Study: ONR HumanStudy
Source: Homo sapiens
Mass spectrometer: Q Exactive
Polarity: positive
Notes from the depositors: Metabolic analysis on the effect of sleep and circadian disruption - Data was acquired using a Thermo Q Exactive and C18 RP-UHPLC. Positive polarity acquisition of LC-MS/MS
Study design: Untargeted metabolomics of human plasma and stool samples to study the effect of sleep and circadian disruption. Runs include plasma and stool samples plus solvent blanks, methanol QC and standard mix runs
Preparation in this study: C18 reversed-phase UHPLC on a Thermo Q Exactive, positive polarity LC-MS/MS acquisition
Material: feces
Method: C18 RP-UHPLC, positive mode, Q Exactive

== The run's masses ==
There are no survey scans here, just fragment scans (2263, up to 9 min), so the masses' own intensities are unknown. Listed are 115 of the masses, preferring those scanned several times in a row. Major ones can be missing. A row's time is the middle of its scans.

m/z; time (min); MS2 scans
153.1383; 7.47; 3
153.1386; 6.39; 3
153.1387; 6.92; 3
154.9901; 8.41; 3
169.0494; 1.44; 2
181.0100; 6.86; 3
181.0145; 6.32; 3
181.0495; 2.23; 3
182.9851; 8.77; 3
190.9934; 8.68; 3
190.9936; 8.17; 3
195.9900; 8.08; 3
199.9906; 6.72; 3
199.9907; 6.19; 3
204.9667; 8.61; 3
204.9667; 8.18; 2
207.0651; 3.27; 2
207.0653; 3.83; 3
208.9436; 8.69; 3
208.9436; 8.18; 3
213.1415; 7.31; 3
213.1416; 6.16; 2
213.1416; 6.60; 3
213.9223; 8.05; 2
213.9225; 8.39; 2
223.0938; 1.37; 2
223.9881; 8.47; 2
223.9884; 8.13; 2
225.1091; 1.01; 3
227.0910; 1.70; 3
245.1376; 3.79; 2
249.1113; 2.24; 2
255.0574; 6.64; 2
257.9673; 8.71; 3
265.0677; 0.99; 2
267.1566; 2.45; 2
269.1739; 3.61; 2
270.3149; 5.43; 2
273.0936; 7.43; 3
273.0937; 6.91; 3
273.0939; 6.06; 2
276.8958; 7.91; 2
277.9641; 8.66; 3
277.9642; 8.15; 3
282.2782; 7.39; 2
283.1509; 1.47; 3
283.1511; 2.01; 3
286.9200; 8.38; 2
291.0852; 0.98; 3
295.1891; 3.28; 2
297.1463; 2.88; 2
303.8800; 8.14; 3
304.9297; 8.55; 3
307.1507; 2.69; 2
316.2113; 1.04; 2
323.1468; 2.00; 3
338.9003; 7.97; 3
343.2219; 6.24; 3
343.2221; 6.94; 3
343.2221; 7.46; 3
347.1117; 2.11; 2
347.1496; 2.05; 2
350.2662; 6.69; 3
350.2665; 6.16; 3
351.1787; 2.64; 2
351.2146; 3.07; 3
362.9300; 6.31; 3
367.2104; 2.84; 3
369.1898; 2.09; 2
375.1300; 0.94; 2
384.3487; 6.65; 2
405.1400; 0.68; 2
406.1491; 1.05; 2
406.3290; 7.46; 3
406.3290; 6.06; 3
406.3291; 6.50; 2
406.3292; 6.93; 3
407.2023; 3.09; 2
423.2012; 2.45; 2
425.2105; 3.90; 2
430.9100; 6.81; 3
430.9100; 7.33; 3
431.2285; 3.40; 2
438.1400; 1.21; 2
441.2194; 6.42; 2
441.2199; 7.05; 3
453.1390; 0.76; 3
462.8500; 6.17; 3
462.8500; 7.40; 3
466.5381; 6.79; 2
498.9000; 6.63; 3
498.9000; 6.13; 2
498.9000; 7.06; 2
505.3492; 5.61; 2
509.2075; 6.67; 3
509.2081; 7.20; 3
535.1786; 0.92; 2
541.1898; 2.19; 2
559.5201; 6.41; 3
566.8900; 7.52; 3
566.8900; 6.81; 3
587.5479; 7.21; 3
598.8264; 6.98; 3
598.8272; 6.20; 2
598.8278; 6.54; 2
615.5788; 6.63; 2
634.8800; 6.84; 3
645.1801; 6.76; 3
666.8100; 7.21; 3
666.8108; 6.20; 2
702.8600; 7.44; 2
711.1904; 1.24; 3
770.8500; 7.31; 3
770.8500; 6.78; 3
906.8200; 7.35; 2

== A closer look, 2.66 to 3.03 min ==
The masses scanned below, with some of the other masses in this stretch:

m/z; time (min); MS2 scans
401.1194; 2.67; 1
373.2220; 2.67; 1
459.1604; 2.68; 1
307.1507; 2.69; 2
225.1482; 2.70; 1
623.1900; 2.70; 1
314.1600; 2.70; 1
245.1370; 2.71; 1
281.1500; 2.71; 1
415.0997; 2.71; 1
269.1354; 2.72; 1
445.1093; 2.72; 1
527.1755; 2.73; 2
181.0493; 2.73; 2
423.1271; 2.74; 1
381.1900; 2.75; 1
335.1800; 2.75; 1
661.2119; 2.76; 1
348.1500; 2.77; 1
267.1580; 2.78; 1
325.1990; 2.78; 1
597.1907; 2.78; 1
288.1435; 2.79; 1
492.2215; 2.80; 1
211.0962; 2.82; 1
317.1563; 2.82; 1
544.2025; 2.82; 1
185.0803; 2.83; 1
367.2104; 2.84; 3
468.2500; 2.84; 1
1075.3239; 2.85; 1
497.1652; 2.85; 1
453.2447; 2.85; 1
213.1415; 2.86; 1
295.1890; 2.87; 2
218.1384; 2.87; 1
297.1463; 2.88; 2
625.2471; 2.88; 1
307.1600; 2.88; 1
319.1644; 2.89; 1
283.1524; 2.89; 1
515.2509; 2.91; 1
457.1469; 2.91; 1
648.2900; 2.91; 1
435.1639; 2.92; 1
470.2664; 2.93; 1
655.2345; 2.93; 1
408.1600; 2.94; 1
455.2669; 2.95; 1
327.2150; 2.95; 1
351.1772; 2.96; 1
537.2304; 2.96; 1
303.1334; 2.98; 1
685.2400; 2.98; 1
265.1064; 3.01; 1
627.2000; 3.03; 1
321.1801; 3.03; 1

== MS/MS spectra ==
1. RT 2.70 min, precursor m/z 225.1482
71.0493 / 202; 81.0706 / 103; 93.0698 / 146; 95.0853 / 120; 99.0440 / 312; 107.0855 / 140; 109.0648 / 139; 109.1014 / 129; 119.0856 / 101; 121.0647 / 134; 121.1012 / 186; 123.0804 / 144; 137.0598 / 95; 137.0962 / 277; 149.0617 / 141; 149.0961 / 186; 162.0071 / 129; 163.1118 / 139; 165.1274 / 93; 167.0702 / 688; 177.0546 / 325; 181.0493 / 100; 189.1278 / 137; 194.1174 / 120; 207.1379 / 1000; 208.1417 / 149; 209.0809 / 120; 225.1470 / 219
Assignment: C13H21O3+; most likely C13H20O3 as [M+H]+. No structure assigned.
Peak formulas, by exact mass:
- 225.1470 C13H21O3+ (precursor)
- 207.1379 C13H19O2+ (loss of H2O)
- 189.1278 C13H17O+ (loss of 2 H2O)
- 167.0702 C9H11O3+ (loss of C4H10)
- 165.1274 C11H17O+ (loss of C2H4O2)
- 163.1118 C11H15O+ (loss of C2H6O2)
- 149.0961 C10H13O+ (loss of C3H8O2)
- 137.0962 C9H13O+ (loss of C4H8O2)
- 137.0598 C8H9O2+ (loss of C5H12O)
- 123.0804 C8H11O+ (loss of C5H10O2)
- 121.1012 C9H13+ (loss of C4H8O3)
- 121.0647 C8H9O+ (loss of C5H12O2)
- 119.0856 C9H11+ (loss of C4H10O3)
- 109.1014 C8H13+ (loss of C5H8O3)
- 109.0648 C7H9O+ (loss of C6H12O2)
- 107.0855 C8H11+ (loss of C5H10O3)
- 99.0440 C5H7O2+ (loss of C8H14O)
- 95.0853 C7H11+ (loss of C6H10O3)
- 93.0698 C7H9+ (loss of C6H12O3)
- 81.0706 C6H9+ (loss of C7H12O3)
- 71.0493 C4H7O+ (loss of C9H14O2)

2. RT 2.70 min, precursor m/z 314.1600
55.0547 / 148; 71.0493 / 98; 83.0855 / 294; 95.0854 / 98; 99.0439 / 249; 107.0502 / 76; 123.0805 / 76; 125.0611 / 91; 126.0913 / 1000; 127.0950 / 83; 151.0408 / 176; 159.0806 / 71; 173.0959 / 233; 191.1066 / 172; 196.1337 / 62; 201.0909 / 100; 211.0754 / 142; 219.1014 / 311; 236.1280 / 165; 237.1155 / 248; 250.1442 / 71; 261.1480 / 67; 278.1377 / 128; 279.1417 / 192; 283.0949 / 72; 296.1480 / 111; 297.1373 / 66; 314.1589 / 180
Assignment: C15H24NO6+; most likely C15H23NO6 as [M+H]+. No structure assigned.
Peak formulas, by exact mass:
- 314.1589 C15H24NO6+ (precursor)
- 296.1480 C15H22NO5+ (loss of H2O)
- 278.1377 C15H20NO4+ (loss of 2 H2O)
- 250.1442 C14H20NO3+ (loss of CH2O2 + H2O)
- 236.1280 C13H18NO3+ (loss of C2H6O3)
- 219.1014 C13H15O3+
- 211.0754 C14H11O2+
- 201.0909 C13H13O2+
- 196.1337 C11H18NO2+ (loss of C4H6O4)
- 191.1066 C12H15O2+ (loss of C3H9NO4)
- 173.0959 C12H13O+
- 159.0806 C11H11O+
- 126.0913 C7H12NO+ (loss of C8H12O5)
- 123.0805 C8H11O+ (loss of C7H13NO5)
- 99.0439 C5H7O2+
- 95.0854 C7H11+
- 83.0855 C6H11+
- 71.0493 C4H7O+
- 55.0547 C4H7+

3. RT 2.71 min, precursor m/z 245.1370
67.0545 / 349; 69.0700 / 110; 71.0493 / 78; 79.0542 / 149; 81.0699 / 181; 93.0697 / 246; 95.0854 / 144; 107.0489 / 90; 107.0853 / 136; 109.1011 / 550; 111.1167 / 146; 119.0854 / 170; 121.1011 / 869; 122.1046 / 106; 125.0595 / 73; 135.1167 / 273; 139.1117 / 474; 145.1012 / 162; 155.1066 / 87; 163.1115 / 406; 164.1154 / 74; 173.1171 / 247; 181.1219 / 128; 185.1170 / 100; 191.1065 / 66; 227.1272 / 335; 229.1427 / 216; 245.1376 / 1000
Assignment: C12H21O5+; most likely C12H20O5 as [M+H]+. No structure assigned.
Peak formulas, by exact mass:
- 245.1376 C12H21O5+ (precursor)
- 227.1272 C12H19O4+ (loss of H2O)
- 191.1065 C12H15O2+ (loss of 3 H2O)
- 185.1170 C10H17O3+ (loss of C2H4O2)
- 181.1219 C11H17O2+ (loss of CH2O2 + H2O)
- 173.1171 C9H17O3+ (loss of C3H4O2)
- 163.1115 C11H15O+
- 155.1066 C9H15O2+ (loss of C3H6O3)
- 145.1012 C11H13+
- 139.1117 C9H15O+ (loss of C3H6O4)
- 135.1167 C10H15+ (loss of C2H6O5)
- 125.0595 C7H9O2+ (loss of C5H12O3)
- 121.1011 C9H13+ (loss of C3H8O5)
- 119.0854 C9H11+
- 111.1167 C8H15+ (loss of C4H6O5)
- 109.1011 C8H13+ (loss of C4H8O5)
- 107.0853 C8H11+ (loss of C4H10O5)
- 107.0489 C7H7O+
- 95.0854 C7H11+ (loss of C5H10O5)
- 93.0697 C7H9+ (loss of C5H12O5)
- 81.0699 C6H9+ (loss of C6H12O5)
- 79.0542 C6H7+ (loss of C6H14O5)
- 71.0493 C4H7O+ (loss of C8H14O4)
- 69.0700 C5H9+ (loss of C7H12O5)
- 67.0545 C5H7+ (loss of C7H14O5)
Structure candidates for C12H20O5 [M+H]+, most likely first:
- Pandangolide 1a, CC1CCCCCC(O)C(=O)C(O)CC(=O)O1 (0.09)
- 6-[5-(carboxymethyl)oxolan-2-yl]hexanoic acid, O=C(O)CCCCCC1CCC(CC(=O)O)O1 (0.05)
- O=C(O)CCCCCCCC1OC(=O)CC1O (0.03)
- other (0.83)

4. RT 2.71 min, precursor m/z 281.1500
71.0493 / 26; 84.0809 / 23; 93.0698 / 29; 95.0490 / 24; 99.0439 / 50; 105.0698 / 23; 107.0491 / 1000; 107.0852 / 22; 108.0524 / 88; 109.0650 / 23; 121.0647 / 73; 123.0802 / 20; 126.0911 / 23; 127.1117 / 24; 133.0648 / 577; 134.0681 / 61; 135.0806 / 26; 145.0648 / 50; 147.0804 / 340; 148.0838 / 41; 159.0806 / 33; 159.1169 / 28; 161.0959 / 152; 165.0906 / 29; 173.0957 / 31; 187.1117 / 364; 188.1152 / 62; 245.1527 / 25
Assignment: Tentative formulas, best first: C14H21N2O4+ 0.34. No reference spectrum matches.

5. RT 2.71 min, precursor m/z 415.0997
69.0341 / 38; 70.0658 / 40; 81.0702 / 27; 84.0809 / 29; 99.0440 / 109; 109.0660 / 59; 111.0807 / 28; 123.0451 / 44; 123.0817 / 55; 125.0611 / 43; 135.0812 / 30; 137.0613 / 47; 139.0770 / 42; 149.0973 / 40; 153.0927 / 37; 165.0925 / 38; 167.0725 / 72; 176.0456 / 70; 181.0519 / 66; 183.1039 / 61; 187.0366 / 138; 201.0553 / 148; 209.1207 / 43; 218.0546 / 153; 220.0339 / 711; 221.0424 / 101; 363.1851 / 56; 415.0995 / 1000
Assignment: C19H20NaO9+; most likely C19H20O9 as [M+Na]+. No structure assigned.
Peak formulas, by exact mass:
- 415.0995 C19H20NaO9+ (precursor)
- 221.0424 C9H10NaO5+ (loss of C10H10O4)
- 220.0339 C9H9NaO5+•
- 218.0546 C10H11NaO4+•
- 201.0553 C12H9O3+
- 187.0366 C9H8NaO3+
- 135.0812 C9H11O+
- 99.0440 C5H7O2+
- 69.0341 C4H5O+
Structure candidates for C19H20O9 [M+Na]+, most likely first:
- COc1cc(C(=O)C(CO)Oc2c(OC)cc(C(=O)O)cc2OC)ccc1O (in silico) (0.09)
- COc1cc(C(=O)COC(=O)c2cc(OC)c(O)c(OC)c2)cc(OC)c1O (0.03)
- other (0.88)

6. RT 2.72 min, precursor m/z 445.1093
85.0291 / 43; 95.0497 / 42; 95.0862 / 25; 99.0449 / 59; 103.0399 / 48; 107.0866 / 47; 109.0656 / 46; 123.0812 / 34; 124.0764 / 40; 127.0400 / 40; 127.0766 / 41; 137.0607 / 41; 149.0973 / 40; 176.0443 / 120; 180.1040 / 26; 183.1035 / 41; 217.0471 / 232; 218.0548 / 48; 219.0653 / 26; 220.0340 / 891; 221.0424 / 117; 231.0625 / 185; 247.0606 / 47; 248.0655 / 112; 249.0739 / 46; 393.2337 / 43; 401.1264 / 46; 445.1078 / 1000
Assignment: C20H22NaO10+; most likely C20H22O10 as [M+Na]+. No structure assigned.
Peak formulas, by exact mass:
- 445.1078 C20H22NaO10+ (precursor)
- 249.0739 C11H14NaO5+ (loss of C9H8O5)
- 248.0655 C11H13NaO5+•
- 247.0606 C13H11O5+ (loss of C7H11NaO5)
- 231.0625 C11H12NaO4+
- 221.0424 C9H10NaO5+
- 220.0340 C9H9NaO5+•
- 217.0471 C10H10NaO4+
- 176.0443 C8H9NaO3+•
- 109.0656 C7H9O+
- 103.0399 C4H7O3+
- 99.0449 C5H7O2+
- 95.0497 C6H7O+
- 85.0291 C4H5O2+
Structure candidates for C20H22O10 [M+Na]+, most likely first:
- COc1cc(C(=O)C(CO)Oc2c(OC)cc(C(=O)O)cc2OC)cc(OC)c1O (0.49)
- other (0.51)

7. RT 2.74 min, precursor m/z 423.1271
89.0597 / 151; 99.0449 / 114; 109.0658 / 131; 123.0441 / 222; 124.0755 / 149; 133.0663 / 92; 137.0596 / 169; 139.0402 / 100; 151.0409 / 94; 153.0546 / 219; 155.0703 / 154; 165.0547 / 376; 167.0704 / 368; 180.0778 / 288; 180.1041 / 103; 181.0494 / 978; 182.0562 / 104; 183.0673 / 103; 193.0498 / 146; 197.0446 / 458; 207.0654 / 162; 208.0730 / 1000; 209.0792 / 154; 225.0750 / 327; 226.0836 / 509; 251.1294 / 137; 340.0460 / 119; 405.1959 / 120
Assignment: Comes out with scan 6, and the two masses fit one molecule, C20H22O10, as [M+Na]+ there and [M+H]+ here. The ion is then C20H23O10+.
Peak formulas, by exact mass:
- 226.0836 C11H14O5+•
- 225.0750 C11H13O5+ (loss of C9H10O5)
- 208.0730 C11H12O4+•
- 207.0654 C11H11O4+
- 197.0446 C9H9O5+
- 193.0498 C10H9O4+
- 182.0562 C9H10O4+•
- 181.0494 C9H9O4+
- 180.0778 C10H12O3+•
- 167.0704 C9H11O3+
- 165.0547 C9H9O3+
- 155.0703 C8H11O3+
- 153.0546 C8H9O3+
- 137.0596 C8H9O2+
- 123.0441 C7H7O2+
- 99.0449 C5H7O2+
- 89.0597 C4H9O2+
Structure candidates for C20H22O10 [M+H]+, most likely first:
- COc1cc(C(=O)C(CO)Oc2c(OC)cc(C(=O)O)cc2OC)cc(OC)c1O (0.47)
- other (0.53)

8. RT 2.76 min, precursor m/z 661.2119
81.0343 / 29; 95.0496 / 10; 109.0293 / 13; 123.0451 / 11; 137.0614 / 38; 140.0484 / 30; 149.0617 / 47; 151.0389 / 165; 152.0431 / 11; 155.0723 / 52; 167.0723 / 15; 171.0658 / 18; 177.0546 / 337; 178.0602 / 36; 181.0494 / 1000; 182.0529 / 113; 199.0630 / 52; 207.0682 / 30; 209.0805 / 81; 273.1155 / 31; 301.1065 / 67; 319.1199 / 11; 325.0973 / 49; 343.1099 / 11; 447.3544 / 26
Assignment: Composition C32H37O15+; not identified further.
Peak formulas, by exact mass:
- 301.1065 C17H17O5+
- 209.0805 C11H13O4+
- 181.0494 C9H9O4+
- 177.0546 C10H9O3+
- 151.0389 C8H7O3+

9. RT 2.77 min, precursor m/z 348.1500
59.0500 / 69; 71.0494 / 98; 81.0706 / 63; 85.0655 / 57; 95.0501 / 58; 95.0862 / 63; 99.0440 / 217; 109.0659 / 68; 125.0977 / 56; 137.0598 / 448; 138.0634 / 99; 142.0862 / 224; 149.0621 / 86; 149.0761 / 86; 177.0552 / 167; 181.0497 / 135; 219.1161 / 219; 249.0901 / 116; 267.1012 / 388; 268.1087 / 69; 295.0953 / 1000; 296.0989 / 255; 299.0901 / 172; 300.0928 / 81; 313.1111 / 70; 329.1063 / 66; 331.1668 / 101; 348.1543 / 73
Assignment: Fragments with one fitting formula: 95.0862 C7H11+, 95.0501 C6H7O+, 85.0655 C5H9O+, 81.0706 C6H9+, 71.0494 C4H7O+, 59.0500 C3H7O+. No confident formula. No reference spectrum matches.

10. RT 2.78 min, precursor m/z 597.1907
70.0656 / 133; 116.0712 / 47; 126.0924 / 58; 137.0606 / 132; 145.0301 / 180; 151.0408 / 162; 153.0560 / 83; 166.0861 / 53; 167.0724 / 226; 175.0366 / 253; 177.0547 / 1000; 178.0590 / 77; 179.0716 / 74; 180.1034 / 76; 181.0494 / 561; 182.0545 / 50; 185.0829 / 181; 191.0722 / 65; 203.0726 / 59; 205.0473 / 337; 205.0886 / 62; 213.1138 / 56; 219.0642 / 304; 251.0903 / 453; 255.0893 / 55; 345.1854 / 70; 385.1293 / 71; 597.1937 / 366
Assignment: Fragments with one fitting formula: 137.0606 C8H9O2+, 70.0656 C4H8N+. No confident formula. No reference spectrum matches.

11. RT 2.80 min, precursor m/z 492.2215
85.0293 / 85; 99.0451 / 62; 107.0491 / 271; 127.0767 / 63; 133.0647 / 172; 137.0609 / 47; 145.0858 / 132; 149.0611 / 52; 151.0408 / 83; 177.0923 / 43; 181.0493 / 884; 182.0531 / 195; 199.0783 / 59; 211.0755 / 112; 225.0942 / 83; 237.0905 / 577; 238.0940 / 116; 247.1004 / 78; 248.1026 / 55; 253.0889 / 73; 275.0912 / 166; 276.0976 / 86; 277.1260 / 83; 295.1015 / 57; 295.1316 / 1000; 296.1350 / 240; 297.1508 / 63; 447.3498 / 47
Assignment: C25H34NO9+; most likely C25H30O9 as [M+NH4]+. No structure assigned.
Peak formulas, by exact mass:
- 295.1316 C19H19O3+ (loss of C6H15NO6)
- 295.1015 C11H19O9+ (loss of C14H15N)
- 275.0912 C15H15O5+
- 237.0905 C16H13O2+
- 211.0755 C14H11O2+
- 181.0493 C9H9O4+
- 145.0858 C7H13O3+
- 133.0647 C9H9O+
- 107.0491 C7H7O+
- 85.0293 C4H5O2+

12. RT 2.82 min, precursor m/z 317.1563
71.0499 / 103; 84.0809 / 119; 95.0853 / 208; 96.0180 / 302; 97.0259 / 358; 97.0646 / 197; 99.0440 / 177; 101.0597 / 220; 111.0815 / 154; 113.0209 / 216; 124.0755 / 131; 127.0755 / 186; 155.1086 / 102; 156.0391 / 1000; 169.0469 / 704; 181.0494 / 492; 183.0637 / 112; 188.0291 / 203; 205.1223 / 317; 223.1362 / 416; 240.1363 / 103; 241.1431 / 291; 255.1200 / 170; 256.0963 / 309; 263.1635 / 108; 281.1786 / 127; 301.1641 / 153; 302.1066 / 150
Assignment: Precursor loses HCl to 281.1786. Fragments with one fitting formula: 95.0853 C7H11+, 84.0809 C5H10N+, 71.0499 C4H7O+. No confident formula. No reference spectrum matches.

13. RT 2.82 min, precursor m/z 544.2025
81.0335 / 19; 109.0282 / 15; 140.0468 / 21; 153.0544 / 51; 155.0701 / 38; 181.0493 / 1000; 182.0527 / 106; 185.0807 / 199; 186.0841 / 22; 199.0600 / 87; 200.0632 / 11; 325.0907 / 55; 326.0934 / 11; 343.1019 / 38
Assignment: Tentatively COc1cc(C(=O)OCC2OC(Oc3cc(OC)c(OC)c(OC)c3)C(O)C(O)C2O)cc(OC)c1O or a related isomer (C24H30O13, [M+NH4]+). Class: Tannins.
Peak formulas, by exact mass:
- 325.0907 C15H17O8+
- 199.0600 C9H11O5+
- 185.0807 C9H13O4+
- 181.0493 C9H9O4+
- 153.0544 C8H9O3+
Structure candidates for C24H30O13 [M+NH4]+, most likely first:
- COc1cc(C(=O)OCC2OC(Oc3cc(OC)c(OC)c(OC)c3)C(O)C(O)C2O)cc(OC)c1O (0.38)
- other (0.62)

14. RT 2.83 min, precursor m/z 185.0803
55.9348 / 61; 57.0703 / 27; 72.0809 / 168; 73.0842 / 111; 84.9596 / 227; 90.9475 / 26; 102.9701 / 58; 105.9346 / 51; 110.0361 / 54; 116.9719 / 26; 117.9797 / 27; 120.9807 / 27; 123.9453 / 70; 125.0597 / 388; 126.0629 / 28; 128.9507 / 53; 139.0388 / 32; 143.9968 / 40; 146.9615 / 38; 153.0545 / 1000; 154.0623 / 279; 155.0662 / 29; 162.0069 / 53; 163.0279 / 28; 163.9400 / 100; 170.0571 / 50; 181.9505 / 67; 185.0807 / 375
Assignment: C9H13O4+; most likely C9H12O4 as [M+H]+. No structure assigned.
Peak formulas, by exact mass:
- 185.0807 C9H13O4+ (precursor)
- 154.0623 C8H10O3+•
- 153.0545 C8H9O3+ (loss of CH4O)
- 125.0597 C7H9O2+ (loss of C2H4O2)
Structure candidates for C9H12O4 [M+H]+, most likely first:
- 3,4,5-Trimethoxyphenol, COc1cc(O)cc(OC)c1OC (0.13)
- 2,4,5-trimethoxyphenol, COc1cc(OC)c(OC)cc1O (0.13)
- 2,4,6-Trimethoxyphenol, COc1cc(OC)c(O)c(OC)c1 (0.03)
- other (0.71)

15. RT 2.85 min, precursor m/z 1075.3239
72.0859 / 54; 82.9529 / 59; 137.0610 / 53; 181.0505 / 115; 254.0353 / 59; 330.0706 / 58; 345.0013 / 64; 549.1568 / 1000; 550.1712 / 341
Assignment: Appears at about the same time as scan 13, and together they fit one molecule, C24H30O13, as [M+NH4]+ there and [2M+Na]+ here. So this ion is probably C48H60NaO26+.

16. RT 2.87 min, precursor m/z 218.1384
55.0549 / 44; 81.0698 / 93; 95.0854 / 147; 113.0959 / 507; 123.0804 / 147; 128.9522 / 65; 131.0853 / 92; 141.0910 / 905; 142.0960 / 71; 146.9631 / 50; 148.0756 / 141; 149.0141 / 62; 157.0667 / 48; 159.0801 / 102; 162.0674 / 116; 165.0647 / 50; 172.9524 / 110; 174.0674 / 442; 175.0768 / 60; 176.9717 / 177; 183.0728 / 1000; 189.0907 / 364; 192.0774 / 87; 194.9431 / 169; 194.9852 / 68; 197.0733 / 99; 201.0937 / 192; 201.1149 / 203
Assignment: Composition C10H20NO4+; not identified further. Some main peaks are unassigned, so the spectrum may be mixed.

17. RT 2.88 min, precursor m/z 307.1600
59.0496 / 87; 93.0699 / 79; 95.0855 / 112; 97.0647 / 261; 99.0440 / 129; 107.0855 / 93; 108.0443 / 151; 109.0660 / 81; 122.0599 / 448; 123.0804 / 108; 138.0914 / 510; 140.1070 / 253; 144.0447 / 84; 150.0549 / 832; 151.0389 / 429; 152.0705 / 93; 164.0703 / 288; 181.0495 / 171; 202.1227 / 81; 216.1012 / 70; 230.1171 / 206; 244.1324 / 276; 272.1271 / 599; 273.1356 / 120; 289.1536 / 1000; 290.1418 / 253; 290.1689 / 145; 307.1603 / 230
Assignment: Fragments with one fitting formula: 107.0855 C8H11+, 95.0855 C7H11+, 93.0699 C7H9+, 59.0496 C3H7O+. No confident formula. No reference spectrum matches.

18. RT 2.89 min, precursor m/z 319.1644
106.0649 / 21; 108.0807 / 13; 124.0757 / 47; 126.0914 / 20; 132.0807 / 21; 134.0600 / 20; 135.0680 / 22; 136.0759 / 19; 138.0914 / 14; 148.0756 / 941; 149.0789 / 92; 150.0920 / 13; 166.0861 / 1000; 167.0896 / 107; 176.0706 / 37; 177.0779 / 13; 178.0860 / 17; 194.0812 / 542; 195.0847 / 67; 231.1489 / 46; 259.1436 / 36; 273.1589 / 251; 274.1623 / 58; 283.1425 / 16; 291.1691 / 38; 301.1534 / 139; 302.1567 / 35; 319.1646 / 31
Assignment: C17H23N2O4+; most likely C17H22N2O4 as [M+H]+. No structure assigned.
Peak formulas, by exact mass:
- 319.1646 C17H23N2O4+ (precursor)
- 301.1534 C17H21N2O3+ (loss of H2O)
- 273.1589 C16H21N2O2+ (loss of CH2O2)
- 231.1489 C14H19N2O+ (loss of C3H4O3)
- 194.0812 C10H12NO3+ (loss of C7H11NO)
- 166.0861 C9H12NO2+ (loss of C8H11NO2)
- 148.0756 C9H10NO+ (loss of C8H13NO3)
- 124.0757 C7H10NO+ (loss of C10H13NO3)

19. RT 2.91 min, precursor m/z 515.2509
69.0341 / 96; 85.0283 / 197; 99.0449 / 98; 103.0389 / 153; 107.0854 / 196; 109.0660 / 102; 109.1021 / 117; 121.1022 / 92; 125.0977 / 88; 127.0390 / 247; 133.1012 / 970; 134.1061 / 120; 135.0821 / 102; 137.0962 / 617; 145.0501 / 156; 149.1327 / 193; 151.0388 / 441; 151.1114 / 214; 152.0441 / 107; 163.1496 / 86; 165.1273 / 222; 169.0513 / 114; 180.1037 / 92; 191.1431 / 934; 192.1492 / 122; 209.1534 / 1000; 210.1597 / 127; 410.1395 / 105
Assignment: C25H39O11+; most likely C25H38O11 as [M+H]+. No structure assigned. Class: Saccharolipids.
Peak formulas, by exact mass:
- 209.1534 C13H21O2+
- 191.1431 C13H19O+
- 165.1273 C11H17O+
- 151.1114 C10H15O+
- 151.0388 C8H7O3+
- 149.1327 C11H17+
- 145.0501 C6H9O4+
- 137.0962 C9H13O+
- 133.1012 C10H13+
- 127.0390 C6H7O3+
- 109.1021 C8H13+
- 107.0854 C8H11+
- 103.0389 C4H7O3+
- 99.0449 C5H7O2+
- 85.0283 C4H5O2+
- 69.0341 C4H5O+
Structure candidates for C25H38O11 [M+H]+, most likely first:
- CC1=CC(=O)CC(C)(C)C1C=CC(C)OC1OC(CO)C(O)C(OC(=O)CC(C)(O)CC(=O)O)C1O (in silico) (0.08)
- CC1=CC(=O)CC(C)(C)C1C=CC(C)OC1OC(COC(=O)CC(C)(O)CC(=O)O)C(O)C(O)C1O (in silico) (0.07)
- other (0.85)

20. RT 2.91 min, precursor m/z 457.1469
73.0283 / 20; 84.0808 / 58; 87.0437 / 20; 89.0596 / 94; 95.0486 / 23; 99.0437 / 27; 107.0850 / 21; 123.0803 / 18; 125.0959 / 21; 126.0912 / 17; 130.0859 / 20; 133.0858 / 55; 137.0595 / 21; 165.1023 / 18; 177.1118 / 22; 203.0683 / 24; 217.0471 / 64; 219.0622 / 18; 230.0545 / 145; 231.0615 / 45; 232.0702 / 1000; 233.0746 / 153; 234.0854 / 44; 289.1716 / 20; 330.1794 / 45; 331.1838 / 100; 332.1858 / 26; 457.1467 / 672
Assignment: C22H26NaO9+; most likely C22H26O9 as [M+Na]+. No structure assigned.
Peak formulas, by exact mass:
- 457.1467 C22H26NaO9+ (precursor)
- 232.0702 C11H13NaO4+•
- 231.0615 C11H12NaO4+
- 230.0545 C11H11NaO4+•
- 217.0471 C10H10NaO4+
- 133.0858 C6H13O3+
- 89.0596 C4H9O2+
Structure candidates for C22H26O9 [M+Na]+, most likely first:
- COc1cc(C(=O)C(CO)Oc2c(OC)cc(C=CCO)cc2OC)cc(OC)c1O (in silico) (0.13)
- COc1cc(C(O)C(CO)Oc2c(OC)cc(C=CCO)cc2OC)cc2c1OCO2 (in silico) (0.05)
- other (0.82)

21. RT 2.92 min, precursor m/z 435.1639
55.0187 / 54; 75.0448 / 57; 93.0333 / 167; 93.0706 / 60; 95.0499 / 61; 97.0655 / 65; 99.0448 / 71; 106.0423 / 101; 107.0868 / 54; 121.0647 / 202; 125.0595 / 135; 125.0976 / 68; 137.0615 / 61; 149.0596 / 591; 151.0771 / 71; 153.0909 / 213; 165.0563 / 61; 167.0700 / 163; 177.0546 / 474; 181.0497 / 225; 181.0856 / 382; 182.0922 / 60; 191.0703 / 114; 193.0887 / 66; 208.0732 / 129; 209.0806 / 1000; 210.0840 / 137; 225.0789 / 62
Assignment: Appears at about the same time as scan 20, and together they fit one molecule, C22H26O9, as [M+Na]+ there and [M+H]+ here. That would make the ion C22H27O9+.
Peak formulas, by exact mass:
- 209.0806 C11H13O4+
- 208.0732 C11H12O4+•
- 191.0703 C11H11O3+
- 181.0856 C10H13O3+
- 181.0497 C9H9O4+
- 177.0546 C10H9O3+
- 167.0700 C9H11O3+
- 153.0909 C9H13O2+
- 149.0596 C9H9O2+
- 125.0595 C7H9O2+
- 121.0647 C8H9O+
- 106.0423 C7H6O+•
- 99.0448 C5H7O2+
- 97.0655 C6H9O+
- 95.0499 C6H7O+
- 93.0706 C7H9+
- 93.0333 C6H5O+
- 75.0448 C3H7O2+
- 55.0187 C3H3O+

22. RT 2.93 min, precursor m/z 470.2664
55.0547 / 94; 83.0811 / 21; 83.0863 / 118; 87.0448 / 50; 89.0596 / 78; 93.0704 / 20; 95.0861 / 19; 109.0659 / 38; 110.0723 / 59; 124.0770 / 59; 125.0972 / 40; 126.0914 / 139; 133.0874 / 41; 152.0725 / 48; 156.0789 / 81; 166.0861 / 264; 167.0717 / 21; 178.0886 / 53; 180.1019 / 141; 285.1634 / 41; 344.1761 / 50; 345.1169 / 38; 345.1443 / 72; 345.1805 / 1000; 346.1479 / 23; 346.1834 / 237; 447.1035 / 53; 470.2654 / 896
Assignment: Fragments with one fitting formula: 89.0596 C4H9O2+, 87.0448 C4H7O2+, 83.0863 C6H11+, 55.0547 C4H7+. No confident formula. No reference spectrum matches.

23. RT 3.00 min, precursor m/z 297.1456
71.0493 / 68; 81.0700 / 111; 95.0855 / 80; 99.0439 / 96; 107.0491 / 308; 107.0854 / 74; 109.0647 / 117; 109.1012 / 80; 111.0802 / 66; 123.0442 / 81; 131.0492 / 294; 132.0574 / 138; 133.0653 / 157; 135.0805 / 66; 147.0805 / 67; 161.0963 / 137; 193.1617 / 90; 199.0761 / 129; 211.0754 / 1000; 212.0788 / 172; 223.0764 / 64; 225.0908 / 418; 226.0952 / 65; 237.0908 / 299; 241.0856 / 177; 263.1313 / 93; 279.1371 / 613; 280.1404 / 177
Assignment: C19H21O3+; most likely C19H20O3 as [M+H]+. No structure assigned.
Peak formulas, by exact mass:
- 279.1371 C19H19O2+ (loss of H2O)
- 241.0856 C15H13O3+ (loss of C4H8)
- 237.0908 C16H13O2+ (loss of C3H8O)
- 225.0908 C15H13O2+ (loss of C4H8O)
- 223.0764 C15H11O2+ (loss of C4H10O)
- 211.0754 C14H11O2+ (loss of C5H10O)
- 199.0761 C13H11O2+ (loss of C6H10O)
- 161.0963 C11H13O+ (loss of C8H8O2)
- 147.0805 C10H11O+ (loss of C9H10O2)
- 135.0805 C9H11O+ (loss of C10H10O2)
- 133.0653 C9H9O+ (loss of C10H12O2)
- 132.0574 C9H8O+•
- 131.0492 C9H7O+ (loss of C10H14O2)
- 123.0442 C7H7O2+ (loss of C12H14O)
- 111.0802 C7H11O+ (loss of C12H10O2)
- 109.1012 C8H13+ (loss of C11H8O3)
- 109.0647 C7H9O+ (loss of C12H12O2)
- 107.0854 C8H11+ (loss of C11H10O3)
- 107.0491 C7H7O+ (loss of C12H14O2)
- 99.0439 C5H7O2+ (loss of C14H14O)
- 95.0855 C7H11+
- 81.0700 C6H9+
- 71.0493 C4H7O+
Structure candidates for C19H20O3 [M+H]+, most likely first:
- Acerogenin L, O=C1CCCCc2ccc(cc2)Oc2cc(ccc2O)CC1 (0.06)
- Oc1ccc2cc1Oc1ccc(cc1)CCC(O)CCC=C2 (in silico) (0.04)
- other (0.90)

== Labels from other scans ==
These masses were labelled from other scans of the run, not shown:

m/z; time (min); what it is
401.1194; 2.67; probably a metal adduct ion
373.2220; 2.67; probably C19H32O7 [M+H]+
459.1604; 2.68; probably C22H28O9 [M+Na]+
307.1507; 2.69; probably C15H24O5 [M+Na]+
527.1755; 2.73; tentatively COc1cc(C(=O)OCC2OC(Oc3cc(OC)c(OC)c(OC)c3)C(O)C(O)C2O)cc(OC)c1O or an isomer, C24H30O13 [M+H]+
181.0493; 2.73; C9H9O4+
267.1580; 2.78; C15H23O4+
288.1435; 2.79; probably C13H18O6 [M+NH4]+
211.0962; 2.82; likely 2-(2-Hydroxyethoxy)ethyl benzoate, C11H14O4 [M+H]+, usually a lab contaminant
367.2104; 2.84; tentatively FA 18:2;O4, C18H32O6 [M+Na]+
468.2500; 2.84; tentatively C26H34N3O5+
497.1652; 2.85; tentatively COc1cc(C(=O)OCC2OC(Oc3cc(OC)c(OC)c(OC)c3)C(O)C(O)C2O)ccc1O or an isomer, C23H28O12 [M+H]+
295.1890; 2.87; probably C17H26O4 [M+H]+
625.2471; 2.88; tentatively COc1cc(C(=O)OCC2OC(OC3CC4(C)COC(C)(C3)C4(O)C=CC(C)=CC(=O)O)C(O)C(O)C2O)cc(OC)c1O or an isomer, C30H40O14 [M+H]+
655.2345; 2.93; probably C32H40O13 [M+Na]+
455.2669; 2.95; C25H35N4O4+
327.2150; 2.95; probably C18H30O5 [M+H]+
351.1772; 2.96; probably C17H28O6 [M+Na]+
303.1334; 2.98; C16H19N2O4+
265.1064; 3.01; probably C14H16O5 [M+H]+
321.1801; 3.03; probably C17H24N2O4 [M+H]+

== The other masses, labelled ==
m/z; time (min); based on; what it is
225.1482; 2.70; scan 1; probably C13H20O3 [M+H]+
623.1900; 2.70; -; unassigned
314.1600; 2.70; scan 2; probably C15H23NO6 [M+H]+
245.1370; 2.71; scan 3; probably C12H20O5 [M+H]+
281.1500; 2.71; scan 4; unassigned
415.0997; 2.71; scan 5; probably C19H20O9 [M+Na]+
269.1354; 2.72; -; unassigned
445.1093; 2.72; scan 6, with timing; probably [M+Na]+ of the molecule that gives 423.1271 (C20H22O10)
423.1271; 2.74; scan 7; probably C20H22O10 [M+H]+
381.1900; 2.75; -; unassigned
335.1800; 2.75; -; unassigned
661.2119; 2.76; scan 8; C32H37O15+
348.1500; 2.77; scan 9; unassigned
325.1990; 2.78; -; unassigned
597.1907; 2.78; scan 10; unassigned
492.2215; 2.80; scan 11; probably C25H30O9 [M+NH4]+
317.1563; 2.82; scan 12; unassigned
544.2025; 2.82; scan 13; tentatively COc1cc(C(=O)OCC2OC(Oc3cc(OC)c(OC)c(OC)c3)C(O)C(O)C2O)cc(OC)c1O or an isomer, C24H30O13 [M+NH4]+
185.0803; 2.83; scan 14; probably C9H12O4 [M+H]+
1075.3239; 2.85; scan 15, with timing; probably [2M+Na]+ of the molecule that gives 544.2025 (C24H30O13)
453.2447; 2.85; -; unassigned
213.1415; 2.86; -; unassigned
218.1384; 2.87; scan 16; probably C10H20NO4+ (the spectrum may be mixed)
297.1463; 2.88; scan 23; probably C19H20O3 [M+H]+
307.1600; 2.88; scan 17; unassigned
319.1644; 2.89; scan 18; probably C17H22N2O4 [M+H]+
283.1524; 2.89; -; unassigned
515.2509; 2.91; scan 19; probably C25H38O11 [M+H]+
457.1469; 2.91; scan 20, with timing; probably [M+Na]+ of the molecule that gives 435.1639 (C22H26O9)
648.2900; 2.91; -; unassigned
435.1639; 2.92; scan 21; probably C22H26O9 [M+H]+
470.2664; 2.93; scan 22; unassigned
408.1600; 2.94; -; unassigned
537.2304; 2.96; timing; probably [M+Na]+ of the molecule that gives 515.2509 (C25H38O11)
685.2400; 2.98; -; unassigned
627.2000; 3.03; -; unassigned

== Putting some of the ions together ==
- At 2.74 min, 2 masses probably come from one molecule, C20H22O10: 423.1271 [M+H]+ and 445.1093 [M+Na]+.
- At 2.82 min, 2 masses probably come from one molecule, tentatively COc1cc(C(=O)OCC2OC(Oc3cc(OC)c(OC)c(OC)c3)C(O)C(O)C2O)cc(OC)c1O or an isomer (C24H30O13): 544.2025 [M+NH4]+ and 1075.3239 [2M+Na]+.
- At 2.91 min, 2 masses probably come from one molecule, C25H38O11: 515.2509 [M+H]+ and 537.2304 [M+Na]+.
- At 2.92 min, 2 masses probably come from one molecule, C22H26O9: 435.1639 [M+H]+ and 457.1469 [M+Na]+.